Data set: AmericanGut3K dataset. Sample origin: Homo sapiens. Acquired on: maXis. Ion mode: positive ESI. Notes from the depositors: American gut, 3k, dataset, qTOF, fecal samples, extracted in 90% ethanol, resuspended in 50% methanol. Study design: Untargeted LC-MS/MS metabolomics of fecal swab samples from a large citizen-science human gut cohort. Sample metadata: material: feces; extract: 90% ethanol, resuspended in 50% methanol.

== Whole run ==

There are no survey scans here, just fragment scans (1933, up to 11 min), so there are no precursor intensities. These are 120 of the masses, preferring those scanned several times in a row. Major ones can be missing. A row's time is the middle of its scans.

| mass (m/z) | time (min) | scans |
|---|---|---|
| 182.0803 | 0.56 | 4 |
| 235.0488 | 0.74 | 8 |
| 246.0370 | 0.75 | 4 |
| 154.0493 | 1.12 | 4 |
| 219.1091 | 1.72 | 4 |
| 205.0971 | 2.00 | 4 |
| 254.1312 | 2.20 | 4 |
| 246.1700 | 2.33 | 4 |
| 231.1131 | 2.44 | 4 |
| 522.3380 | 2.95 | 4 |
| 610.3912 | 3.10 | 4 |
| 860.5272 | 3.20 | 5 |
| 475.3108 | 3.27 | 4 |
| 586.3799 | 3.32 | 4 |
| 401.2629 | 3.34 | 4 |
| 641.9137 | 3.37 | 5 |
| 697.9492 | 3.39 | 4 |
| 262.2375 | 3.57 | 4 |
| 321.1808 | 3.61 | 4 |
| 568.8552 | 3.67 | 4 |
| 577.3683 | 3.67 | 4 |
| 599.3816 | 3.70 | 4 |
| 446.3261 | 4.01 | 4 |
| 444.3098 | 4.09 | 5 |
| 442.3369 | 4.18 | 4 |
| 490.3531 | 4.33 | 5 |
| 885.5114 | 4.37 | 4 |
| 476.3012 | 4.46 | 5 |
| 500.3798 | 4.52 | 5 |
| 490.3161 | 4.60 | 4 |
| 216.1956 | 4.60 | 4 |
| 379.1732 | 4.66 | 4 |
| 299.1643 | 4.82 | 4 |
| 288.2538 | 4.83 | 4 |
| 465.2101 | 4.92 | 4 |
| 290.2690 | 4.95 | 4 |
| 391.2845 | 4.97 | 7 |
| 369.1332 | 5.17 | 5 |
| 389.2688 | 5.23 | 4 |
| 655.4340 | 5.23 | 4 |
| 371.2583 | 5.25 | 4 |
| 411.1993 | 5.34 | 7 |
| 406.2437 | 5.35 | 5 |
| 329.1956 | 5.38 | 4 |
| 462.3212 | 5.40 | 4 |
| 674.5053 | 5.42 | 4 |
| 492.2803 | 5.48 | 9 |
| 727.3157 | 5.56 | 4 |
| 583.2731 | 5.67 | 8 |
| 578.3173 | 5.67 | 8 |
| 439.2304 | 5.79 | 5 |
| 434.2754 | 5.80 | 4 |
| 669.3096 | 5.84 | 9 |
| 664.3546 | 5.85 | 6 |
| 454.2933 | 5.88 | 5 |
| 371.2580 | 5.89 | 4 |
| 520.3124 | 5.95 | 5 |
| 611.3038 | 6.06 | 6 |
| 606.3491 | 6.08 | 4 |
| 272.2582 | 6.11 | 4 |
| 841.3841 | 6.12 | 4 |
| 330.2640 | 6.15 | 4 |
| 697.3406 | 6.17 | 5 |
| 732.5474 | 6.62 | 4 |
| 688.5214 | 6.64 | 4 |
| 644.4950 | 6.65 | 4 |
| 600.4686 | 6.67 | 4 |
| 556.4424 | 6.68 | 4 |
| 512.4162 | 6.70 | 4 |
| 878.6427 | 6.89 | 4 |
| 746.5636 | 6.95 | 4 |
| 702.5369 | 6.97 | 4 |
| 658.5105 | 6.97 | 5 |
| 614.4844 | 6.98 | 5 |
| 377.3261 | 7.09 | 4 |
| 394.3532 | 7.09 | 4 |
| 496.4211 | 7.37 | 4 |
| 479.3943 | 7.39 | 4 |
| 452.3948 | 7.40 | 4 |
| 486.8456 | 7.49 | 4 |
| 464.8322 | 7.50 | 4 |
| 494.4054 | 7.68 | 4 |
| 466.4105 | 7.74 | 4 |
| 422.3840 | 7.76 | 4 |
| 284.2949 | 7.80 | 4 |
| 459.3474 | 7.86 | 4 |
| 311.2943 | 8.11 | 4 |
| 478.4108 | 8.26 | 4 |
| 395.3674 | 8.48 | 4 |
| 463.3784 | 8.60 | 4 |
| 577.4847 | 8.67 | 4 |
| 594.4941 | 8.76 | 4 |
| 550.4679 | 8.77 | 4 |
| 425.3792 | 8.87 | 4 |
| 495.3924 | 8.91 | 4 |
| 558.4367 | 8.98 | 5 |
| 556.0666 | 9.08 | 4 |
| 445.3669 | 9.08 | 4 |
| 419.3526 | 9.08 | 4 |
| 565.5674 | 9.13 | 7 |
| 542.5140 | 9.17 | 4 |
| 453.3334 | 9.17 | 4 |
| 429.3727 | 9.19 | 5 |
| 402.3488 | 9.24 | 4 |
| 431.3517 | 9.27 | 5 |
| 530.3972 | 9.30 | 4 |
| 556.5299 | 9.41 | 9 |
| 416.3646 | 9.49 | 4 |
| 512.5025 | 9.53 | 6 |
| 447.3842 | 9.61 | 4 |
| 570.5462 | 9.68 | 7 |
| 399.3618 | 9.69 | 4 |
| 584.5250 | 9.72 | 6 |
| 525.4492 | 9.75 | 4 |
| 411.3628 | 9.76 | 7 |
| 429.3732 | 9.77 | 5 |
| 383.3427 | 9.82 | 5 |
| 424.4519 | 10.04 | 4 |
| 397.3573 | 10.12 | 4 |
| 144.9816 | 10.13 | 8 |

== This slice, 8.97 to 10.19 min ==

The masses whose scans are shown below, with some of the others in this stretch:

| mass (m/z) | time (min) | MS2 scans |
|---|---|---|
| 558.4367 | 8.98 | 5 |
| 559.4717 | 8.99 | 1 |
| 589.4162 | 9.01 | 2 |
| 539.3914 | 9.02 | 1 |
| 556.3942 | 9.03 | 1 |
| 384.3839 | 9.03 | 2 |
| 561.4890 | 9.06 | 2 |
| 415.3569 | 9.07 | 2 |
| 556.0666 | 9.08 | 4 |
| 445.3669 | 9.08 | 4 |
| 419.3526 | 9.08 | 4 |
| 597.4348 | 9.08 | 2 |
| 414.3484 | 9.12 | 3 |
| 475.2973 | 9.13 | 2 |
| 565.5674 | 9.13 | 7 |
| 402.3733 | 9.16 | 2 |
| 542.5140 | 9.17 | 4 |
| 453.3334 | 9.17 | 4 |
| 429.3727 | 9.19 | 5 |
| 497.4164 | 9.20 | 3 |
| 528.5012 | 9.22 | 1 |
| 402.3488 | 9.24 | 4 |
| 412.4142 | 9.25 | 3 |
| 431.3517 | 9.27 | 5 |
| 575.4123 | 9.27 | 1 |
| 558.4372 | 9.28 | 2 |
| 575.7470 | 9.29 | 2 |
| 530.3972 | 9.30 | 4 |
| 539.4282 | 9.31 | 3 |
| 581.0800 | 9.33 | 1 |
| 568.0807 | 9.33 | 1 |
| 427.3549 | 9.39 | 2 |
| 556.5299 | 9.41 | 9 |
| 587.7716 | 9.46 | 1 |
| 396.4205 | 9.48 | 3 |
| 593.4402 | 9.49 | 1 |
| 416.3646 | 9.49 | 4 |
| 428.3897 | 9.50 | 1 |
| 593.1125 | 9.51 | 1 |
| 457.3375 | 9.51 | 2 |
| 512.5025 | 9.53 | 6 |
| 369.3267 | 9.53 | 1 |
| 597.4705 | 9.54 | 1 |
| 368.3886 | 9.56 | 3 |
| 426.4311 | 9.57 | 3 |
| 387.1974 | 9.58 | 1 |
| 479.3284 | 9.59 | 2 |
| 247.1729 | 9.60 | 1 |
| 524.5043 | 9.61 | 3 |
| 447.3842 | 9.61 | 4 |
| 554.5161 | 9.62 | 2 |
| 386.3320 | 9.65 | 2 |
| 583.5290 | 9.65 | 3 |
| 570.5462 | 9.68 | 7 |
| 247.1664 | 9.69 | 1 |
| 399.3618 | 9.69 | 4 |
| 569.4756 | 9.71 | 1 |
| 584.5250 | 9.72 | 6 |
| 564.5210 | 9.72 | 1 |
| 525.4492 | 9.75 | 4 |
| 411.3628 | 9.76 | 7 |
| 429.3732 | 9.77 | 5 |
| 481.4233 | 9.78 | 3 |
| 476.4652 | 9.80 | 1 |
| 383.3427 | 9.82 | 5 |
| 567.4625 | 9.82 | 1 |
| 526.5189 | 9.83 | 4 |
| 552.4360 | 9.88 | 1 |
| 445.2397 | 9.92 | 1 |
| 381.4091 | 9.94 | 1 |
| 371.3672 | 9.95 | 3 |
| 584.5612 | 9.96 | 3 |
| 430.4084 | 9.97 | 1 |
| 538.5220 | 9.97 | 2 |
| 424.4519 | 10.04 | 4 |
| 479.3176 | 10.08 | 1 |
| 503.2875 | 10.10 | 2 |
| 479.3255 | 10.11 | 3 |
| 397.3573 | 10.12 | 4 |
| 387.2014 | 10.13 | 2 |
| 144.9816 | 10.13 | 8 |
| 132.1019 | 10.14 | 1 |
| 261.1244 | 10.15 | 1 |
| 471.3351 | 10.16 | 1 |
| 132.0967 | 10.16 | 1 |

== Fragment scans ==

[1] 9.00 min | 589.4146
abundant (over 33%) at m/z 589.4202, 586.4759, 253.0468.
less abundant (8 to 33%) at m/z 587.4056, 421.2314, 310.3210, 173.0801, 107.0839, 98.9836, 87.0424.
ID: No confident match or formula.

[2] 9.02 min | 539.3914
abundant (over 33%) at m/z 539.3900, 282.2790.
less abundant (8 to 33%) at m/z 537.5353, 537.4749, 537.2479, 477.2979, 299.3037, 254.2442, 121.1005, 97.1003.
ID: Low-mass fragments fit 121.1005 C9H13+, 97.1003 C7H13+.

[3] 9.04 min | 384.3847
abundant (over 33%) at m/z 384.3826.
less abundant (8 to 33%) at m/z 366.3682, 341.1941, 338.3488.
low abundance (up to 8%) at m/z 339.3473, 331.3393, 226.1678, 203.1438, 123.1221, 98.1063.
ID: Ion formula probably C24H50NO2+. This scan alone may not settle the call.

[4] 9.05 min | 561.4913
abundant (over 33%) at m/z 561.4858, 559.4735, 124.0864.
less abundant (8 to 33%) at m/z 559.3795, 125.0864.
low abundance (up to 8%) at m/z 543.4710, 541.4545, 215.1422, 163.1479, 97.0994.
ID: Ion formula probably C36H65O4+. This scan alone may not settle the call.

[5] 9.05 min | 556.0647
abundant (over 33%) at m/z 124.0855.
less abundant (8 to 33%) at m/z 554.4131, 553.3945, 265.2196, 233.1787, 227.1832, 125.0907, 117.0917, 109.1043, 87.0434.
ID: Low-mass fragments fit 117.0917 C6H13O2+, 87.0434 C4H7O2+.

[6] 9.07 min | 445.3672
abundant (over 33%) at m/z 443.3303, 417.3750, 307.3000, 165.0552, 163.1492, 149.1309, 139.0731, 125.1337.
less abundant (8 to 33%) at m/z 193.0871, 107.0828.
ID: No confident match or formula.

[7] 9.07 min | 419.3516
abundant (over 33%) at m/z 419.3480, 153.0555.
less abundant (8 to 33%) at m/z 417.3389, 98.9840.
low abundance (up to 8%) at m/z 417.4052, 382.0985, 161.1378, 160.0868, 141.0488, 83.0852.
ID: Ion formula probably C27H47O3+. This scan alone may not settle the call.

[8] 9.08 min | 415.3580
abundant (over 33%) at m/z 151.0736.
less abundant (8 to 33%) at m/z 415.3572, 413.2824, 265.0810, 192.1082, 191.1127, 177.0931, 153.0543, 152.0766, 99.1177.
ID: Ion formula probably C28H47O2+. Much of the strong signal is not assigned to this ion.

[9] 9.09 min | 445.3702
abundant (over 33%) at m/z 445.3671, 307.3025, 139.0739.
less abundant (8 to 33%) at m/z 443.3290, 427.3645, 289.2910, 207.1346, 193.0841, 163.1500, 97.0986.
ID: Ion formula probably C29H49O3+. This scan alone may not settle the call.

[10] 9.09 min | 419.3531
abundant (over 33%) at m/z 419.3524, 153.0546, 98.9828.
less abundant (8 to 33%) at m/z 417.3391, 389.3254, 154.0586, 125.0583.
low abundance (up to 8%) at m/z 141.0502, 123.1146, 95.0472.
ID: Ion formula probably C27H47O3+.

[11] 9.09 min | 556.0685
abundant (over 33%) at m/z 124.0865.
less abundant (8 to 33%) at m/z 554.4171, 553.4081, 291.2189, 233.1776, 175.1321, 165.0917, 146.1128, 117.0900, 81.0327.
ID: Low-mass fragments fit 165.0917 C10H13O2+.

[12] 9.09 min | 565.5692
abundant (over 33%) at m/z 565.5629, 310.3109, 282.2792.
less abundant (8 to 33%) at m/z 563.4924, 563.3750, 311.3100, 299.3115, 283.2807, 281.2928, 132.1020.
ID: Tentatively N-[2-(hexadecanoylamino)ethyl]octadecanamide, CCCCCCCCCCCCCCCCCC(=O)NCCNC(=O)CCCCCCCCCCCCCCC or a related isomer (C36H72N2O2, [M+H]+). This scan alone may not settle the call.

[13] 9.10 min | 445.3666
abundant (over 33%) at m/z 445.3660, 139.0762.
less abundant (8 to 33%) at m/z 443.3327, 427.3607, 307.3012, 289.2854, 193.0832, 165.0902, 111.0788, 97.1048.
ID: Ion formula probably C29H49O3+. This scan alone may not settle the call.

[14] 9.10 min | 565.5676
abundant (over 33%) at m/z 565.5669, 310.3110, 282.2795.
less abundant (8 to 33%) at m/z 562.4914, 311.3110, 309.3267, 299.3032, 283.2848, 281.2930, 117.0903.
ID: Ion formula probably C36H73N2O2+.
Possible structures for C36H72N2O2 [M+H]+ (probability):
- 20% N-[2-(hexadecanoylamino)ethyl]octadecanamide, CCCCCCCCCCCCCCCCCC(=O)NCCNC(=O)CCCCCCCCCCCCCCC
- 16% N-[4-(hexadecanoylamino)butyl]hexadecanamide, CCCCCCCCCCCCCCCC(=O)NCCCCNC(=O)CCCCCCCCCCCCCCC
- 64% other

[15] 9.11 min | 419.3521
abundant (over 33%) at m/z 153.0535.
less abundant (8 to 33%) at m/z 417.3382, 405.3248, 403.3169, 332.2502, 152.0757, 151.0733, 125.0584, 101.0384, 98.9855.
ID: Ion formula probably C27H47O3+.

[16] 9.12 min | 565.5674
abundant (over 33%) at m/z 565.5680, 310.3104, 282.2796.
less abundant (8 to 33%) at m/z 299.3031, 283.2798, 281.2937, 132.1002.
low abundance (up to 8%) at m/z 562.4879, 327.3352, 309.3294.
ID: [M+H]+ of C36H72N2O2; probably N-[2-(hexadecanoylamino)ethyl]octadecanamide, CCCCCCCCCCCCCCCCCC(=O)NCCNC(=O)CCCCCCCCCCCCCCC or a near isomer. This scan alone may not settle the call.

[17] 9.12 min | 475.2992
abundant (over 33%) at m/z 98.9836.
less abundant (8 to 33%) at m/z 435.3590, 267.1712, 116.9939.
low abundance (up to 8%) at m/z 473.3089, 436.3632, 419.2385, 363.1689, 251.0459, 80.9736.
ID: Ion formula probably C28H44O4P+. This scan alone may not settle the call.
Possible structures for C28H43O4P [M+H]+ (probability):
- 11% CC(C)(C)CC(C)(C)c1ccc(OP(=O)(O)Oc2ccc(C(C)(C)CC(C)(C)C)cc2)cc1
- 4% bis(2,4-ditert-butylphenyl) hydrogen phosphate, CC(C)(C)c1ccc(OP(=O)(O)Oc2ccc(C(C)(C)C)cc2C(C)(C)C)c(C(C)(C)C)c1
- 85% other

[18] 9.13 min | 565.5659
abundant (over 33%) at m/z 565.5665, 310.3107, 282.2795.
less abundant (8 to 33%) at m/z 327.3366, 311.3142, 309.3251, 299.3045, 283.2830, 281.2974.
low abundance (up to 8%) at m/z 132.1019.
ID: [M+H]+ of C36H72N2O2; probably N-[2-(hexadecanoylamino)ethyl]octadecanamide, CCCCCCCCCCCCCCCCCC(=O)NCCNC(=O)CCCCCCCCCCCCCCC or a near isomer.

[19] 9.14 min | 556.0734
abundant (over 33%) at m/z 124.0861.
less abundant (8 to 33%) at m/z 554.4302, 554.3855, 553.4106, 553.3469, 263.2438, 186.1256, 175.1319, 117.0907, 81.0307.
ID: Low-mass fragments fit 124.0861 C6H10N3+.

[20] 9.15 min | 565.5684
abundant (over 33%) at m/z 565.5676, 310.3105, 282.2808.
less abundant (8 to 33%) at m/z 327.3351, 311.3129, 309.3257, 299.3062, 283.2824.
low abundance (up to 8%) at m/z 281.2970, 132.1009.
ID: The ion is C36H73N2O2+. This scan alone may not settle the call.

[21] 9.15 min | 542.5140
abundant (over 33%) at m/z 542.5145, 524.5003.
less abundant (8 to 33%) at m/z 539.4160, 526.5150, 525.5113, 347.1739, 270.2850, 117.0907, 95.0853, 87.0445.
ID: Losses from the precursor: H2O to 524.5003. Likely formula C33H67NO4 ([M+H]+, ion C33H68NO4+).

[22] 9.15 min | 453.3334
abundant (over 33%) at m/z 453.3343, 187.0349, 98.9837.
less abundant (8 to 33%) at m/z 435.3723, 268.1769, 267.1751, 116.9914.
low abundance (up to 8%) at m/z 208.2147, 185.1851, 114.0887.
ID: Ion formula probably C30H45O3+. This scan alone may not settle the call. Much of the strong signal is not assigned to this ion.

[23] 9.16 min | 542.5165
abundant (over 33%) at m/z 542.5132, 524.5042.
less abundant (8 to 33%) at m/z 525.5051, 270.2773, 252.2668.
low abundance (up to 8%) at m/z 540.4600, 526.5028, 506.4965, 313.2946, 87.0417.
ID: Losses from the precursor: H2O to 524.5042, 2 H2O to 506.4965. Likely formula C33H67NO4 ([M+H]+, ion C33H68NO4+). This scan alone may not settle the call.

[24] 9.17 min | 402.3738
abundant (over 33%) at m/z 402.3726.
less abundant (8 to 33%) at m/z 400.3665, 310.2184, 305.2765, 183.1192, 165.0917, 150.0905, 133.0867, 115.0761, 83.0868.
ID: Ion formula probably C27H48NO+. This scan alone may not settle the call.

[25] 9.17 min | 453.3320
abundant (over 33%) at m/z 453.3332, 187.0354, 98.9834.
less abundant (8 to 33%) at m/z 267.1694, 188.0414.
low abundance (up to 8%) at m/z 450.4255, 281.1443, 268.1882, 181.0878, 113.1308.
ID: Ion formula probably C23H50O6P+. This scan alone may not settle the call.
Possible structures for C23H49O6P [M+H]+ (probability):
- 8% 2,3-dihydroxypropyl icosyl hydrogen phosphate, CCCCCCCCCCCCCCCCCCCCOP(=O)(O)OCC(O)CO
- 3% CC(C)(CCCCCO)CCCCOCCCCC(C)(C)CCCCOP(=O)(O)O
- 89% other

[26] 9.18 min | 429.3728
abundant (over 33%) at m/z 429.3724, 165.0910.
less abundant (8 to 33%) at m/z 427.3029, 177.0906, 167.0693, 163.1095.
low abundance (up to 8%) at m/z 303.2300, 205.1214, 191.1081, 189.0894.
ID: The ion is C29H49O2+.

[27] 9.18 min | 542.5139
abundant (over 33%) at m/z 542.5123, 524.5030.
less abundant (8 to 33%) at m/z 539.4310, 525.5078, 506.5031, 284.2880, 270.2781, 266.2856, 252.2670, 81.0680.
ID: Losses from the precursor: H2O to 524.5030. Likely formula C33H67NO4 ([M+H]+, ion C33H68NO4+).

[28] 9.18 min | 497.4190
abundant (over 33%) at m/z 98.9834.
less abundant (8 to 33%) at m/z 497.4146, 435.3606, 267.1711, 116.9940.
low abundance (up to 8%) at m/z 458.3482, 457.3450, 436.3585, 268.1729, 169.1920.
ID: Ion formula probably C30H57O5+. Another ion of the same compound would help confirm this. Much of the strong signal is not assigned to this ion.

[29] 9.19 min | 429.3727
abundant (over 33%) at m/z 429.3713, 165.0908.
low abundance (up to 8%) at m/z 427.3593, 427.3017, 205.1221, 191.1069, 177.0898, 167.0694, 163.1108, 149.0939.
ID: The ion is C29H49O2+. This scan alone may not settle the call.

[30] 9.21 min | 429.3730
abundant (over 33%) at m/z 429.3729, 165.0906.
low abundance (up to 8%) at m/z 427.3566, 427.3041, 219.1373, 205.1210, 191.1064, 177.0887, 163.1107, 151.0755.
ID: The ion is C29H49O2+.
Possible structures for C29H48O2 [M+H]+ (probability):
- 26% Cc1c(C)c2c(c(C)c1O)CCC(C)(C=CCC(C)CCCC(C)CCCC(C)C)O2
- 74% other

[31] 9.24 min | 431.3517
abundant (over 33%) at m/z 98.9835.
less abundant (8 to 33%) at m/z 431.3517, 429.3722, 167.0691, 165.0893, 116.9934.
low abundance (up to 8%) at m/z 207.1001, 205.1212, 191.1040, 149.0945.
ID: The ion is C28H47O3+. This scan alone may not settle the call. Much of the strong signal is not assigned to this ion.

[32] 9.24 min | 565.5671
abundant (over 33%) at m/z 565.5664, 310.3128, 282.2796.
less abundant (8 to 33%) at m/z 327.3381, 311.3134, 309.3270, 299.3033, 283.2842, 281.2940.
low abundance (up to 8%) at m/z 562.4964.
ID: The ion is C36H73N2O2+. This scan alone may not settle the call.

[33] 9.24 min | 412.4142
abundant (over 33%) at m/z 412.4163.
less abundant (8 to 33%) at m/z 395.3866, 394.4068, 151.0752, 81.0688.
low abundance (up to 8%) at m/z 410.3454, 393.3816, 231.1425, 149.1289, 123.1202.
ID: Losses from the precursor: NH3 to 395.3866. The ion is C26H54NO2+.

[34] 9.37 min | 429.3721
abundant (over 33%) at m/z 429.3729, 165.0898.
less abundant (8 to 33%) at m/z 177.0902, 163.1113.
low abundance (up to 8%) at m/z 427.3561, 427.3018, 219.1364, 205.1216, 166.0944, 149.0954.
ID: The ion is C29H49O2+.
Possible structures for C29H48O2 [M+H]+ (probability):
- 26% Cc1c(C)c2c(c(C)c1O)CCC(C)(C=CCC(C)CCCC(C)CCCC(C)C)O2
- 74% other

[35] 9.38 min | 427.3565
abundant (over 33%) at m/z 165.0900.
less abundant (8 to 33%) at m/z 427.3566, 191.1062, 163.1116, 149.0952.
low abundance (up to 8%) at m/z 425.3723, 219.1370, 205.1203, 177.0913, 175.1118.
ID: The ion is C29H47O2+.
Possible structures for C29H46O2 [M+H]+ (probability):
- 26% CC(C)=CCCC(C)=CCCC(C)CCCC1(C)CCc2c(C)c(O)c(C)c(C)c2O1
- 6% CC(C)=CCCC(C)=CCCC(C)=CCCC(C)CCc1c(C)c(O)c(C)c(C)c1O
- 68% other

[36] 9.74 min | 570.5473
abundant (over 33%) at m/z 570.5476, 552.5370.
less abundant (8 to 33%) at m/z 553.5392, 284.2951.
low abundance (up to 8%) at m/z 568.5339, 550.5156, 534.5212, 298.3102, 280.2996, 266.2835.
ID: Lipid Cer 35:0;O3 (C35H71NO4, [M+H]+); chains and positions are not fixed.

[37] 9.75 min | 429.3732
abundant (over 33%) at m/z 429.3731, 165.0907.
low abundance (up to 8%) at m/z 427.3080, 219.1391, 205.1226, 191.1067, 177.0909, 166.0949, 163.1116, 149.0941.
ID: The ion is C29H49O2+.
Possible structures (probability):
- 12% Cc1c(C)c2c(c(C)c1O)C=CC(C)(CCCC(C)CCCC(C)CCCC(C)C)O2 as [M+H]+
- 9% Tocopherylquinone, CC1=C(C)C(=O)C(CCC(C)(O)CCCC(C)CCCC(C)CCCC(C)C)=C(C)C1=O as [M+H-H2O]+
- 4% Cc1c(C)c2c(c(C)c1O)CCC(C)(CCCC(C)CCCC(C)CCCC(C)(C)O)O2 as [M+H-H2O]+
- 3% 13-hydroxy-alpha-tocopherol, Cc1c(C)c2c(c(C)c1O)CCC(C)(CCCC(C)CCCC(C)CCCC(C)CO)O2 as [M+H-H2O]+
- 72% other

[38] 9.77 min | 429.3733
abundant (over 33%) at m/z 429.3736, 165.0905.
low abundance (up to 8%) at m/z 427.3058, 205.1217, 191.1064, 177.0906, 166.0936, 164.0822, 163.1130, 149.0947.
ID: The ion is C29H49O2+.

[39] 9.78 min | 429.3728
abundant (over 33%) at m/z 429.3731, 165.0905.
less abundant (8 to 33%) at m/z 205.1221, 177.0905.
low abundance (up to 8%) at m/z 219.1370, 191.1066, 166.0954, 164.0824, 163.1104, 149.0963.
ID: The ion is C29H49O2+.
Possible structures (probability):
- 12% Cc1c(C)c2c(c(C)c1O)C=CC(C)(CCCC(C)CCCC(C)CCCC(C)C)O2 as [M+H]+
- 9% Tocopherylquinone, CC1=C(C)C(=O)C(CCC(C)(O)CCCC(C)CCCC(C)CCCC(C)C)=C(C)C1=O as [M+H-H2O]+
- 4% Cc1c(C)c2c(c(C)c1O)CCC(C)(CCCC(C)CCCC(C)CCCC(C)(C)O)O2 as [M+H-H2O]+
- 3% 13-hydroxy-alpha-tocopherol, Cc1c(C)c2c(c(C)c1O)CCC(C)(CCCC(C)CCCC(C)CCCC(C)CO)O2 as [M+H-H2O]+
- 72% other

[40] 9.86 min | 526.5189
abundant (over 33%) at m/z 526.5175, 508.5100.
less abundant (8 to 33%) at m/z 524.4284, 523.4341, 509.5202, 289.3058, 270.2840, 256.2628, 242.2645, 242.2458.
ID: The ion is C33H68NO3+.

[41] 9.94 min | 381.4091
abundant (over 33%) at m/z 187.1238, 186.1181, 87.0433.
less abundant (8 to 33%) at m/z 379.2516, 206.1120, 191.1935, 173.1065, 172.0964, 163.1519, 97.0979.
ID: Low-mass fragments fit 173.1065 C11H13N2+, 87.0433 C4H7O2+.

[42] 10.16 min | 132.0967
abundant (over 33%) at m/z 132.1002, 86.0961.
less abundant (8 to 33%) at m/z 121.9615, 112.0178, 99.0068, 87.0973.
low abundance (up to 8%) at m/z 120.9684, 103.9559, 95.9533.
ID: Unassigned.

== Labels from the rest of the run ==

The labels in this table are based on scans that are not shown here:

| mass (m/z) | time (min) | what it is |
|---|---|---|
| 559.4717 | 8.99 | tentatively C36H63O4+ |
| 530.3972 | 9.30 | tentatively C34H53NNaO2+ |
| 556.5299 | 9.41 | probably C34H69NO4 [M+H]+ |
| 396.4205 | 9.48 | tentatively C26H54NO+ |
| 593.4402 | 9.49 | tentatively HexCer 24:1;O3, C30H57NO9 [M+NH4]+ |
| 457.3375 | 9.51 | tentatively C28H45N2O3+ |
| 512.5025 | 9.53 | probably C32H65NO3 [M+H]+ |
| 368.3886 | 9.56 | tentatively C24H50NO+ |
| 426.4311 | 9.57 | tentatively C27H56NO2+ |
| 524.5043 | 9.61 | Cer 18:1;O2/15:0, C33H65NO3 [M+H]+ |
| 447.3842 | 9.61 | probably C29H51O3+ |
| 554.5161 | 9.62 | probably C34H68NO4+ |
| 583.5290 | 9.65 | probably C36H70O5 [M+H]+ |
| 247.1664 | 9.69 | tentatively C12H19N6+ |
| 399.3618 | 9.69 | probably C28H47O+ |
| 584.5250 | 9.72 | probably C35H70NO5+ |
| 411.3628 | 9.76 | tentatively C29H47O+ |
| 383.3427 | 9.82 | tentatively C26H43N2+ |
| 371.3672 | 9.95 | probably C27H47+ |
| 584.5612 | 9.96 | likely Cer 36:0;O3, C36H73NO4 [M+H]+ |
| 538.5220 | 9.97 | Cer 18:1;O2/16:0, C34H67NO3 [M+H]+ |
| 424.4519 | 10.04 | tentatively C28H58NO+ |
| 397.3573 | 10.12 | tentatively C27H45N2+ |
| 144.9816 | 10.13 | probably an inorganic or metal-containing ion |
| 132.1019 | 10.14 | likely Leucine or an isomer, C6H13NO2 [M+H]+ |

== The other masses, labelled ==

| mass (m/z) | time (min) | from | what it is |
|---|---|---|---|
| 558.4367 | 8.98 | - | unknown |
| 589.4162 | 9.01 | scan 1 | unknown |
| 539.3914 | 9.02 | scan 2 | unknown |
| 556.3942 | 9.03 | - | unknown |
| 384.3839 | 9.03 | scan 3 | tentatively C24H50NO2+ |
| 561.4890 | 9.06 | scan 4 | tentatively C36H65O4+ |
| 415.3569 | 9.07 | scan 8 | tentatively C28H47O2+ (the spectrum may be mixed) |
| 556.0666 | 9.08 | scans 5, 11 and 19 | unknown |
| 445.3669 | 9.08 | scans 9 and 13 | tentatively C29H49O3+ |
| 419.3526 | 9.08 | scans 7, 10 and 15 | tentatively C27H47O3+ |
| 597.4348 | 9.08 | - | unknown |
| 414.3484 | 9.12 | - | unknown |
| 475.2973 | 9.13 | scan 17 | tentatively C28H44O4P+ |
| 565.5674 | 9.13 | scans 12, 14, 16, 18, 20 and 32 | likely N-[2-(hexadecanoylamino)ethyl]octadecanamide or an isomer, C36H72N2O2 [M+H]+, usually a lab contaminant |
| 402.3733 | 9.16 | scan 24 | tentatively C27H48NO+ |
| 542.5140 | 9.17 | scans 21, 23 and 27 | probably C33H67NO4 [M+H]+ |
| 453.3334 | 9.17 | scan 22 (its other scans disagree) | tentatively C30H45O3+ (the spectrum may be mixed) |
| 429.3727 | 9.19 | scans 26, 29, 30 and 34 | C29H49O2+ |
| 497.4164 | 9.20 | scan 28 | tentatively C30H57O5+ (the spectrum may be mixed) |
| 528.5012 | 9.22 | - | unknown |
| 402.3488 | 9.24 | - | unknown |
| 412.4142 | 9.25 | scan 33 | probably C26H54NO2+ |
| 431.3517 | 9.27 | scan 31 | probably C28H47O3+ (the spectrum may be mixed) |
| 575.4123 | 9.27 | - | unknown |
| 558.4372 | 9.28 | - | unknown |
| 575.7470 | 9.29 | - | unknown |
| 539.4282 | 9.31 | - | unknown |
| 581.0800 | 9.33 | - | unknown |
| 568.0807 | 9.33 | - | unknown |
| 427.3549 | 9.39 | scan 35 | C29H47O2+ |
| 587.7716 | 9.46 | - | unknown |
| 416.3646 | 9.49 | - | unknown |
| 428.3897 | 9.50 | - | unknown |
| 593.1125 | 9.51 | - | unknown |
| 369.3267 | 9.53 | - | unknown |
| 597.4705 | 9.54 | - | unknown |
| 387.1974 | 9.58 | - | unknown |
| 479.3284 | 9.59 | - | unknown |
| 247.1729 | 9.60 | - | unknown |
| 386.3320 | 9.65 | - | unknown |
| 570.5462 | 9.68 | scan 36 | Cer 35:0;O3, C35H71NO4 [M+H]+ |
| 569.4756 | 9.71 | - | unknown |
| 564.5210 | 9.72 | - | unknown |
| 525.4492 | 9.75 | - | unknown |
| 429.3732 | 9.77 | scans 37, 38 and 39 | C29H49O2+ |
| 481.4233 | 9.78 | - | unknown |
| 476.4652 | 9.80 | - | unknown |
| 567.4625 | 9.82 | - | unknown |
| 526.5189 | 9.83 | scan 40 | C33H68NO3+ |
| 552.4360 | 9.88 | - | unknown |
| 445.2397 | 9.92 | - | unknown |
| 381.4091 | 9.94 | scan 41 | unknown |
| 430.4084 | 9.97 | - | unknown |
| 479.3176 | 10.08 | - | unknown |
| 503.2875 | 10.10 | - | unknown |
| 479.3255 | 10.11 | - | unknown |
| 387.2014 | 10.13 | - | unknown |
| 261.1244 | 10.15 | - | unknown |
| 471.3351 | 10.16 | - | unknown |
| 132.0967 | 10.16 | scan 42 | unknown |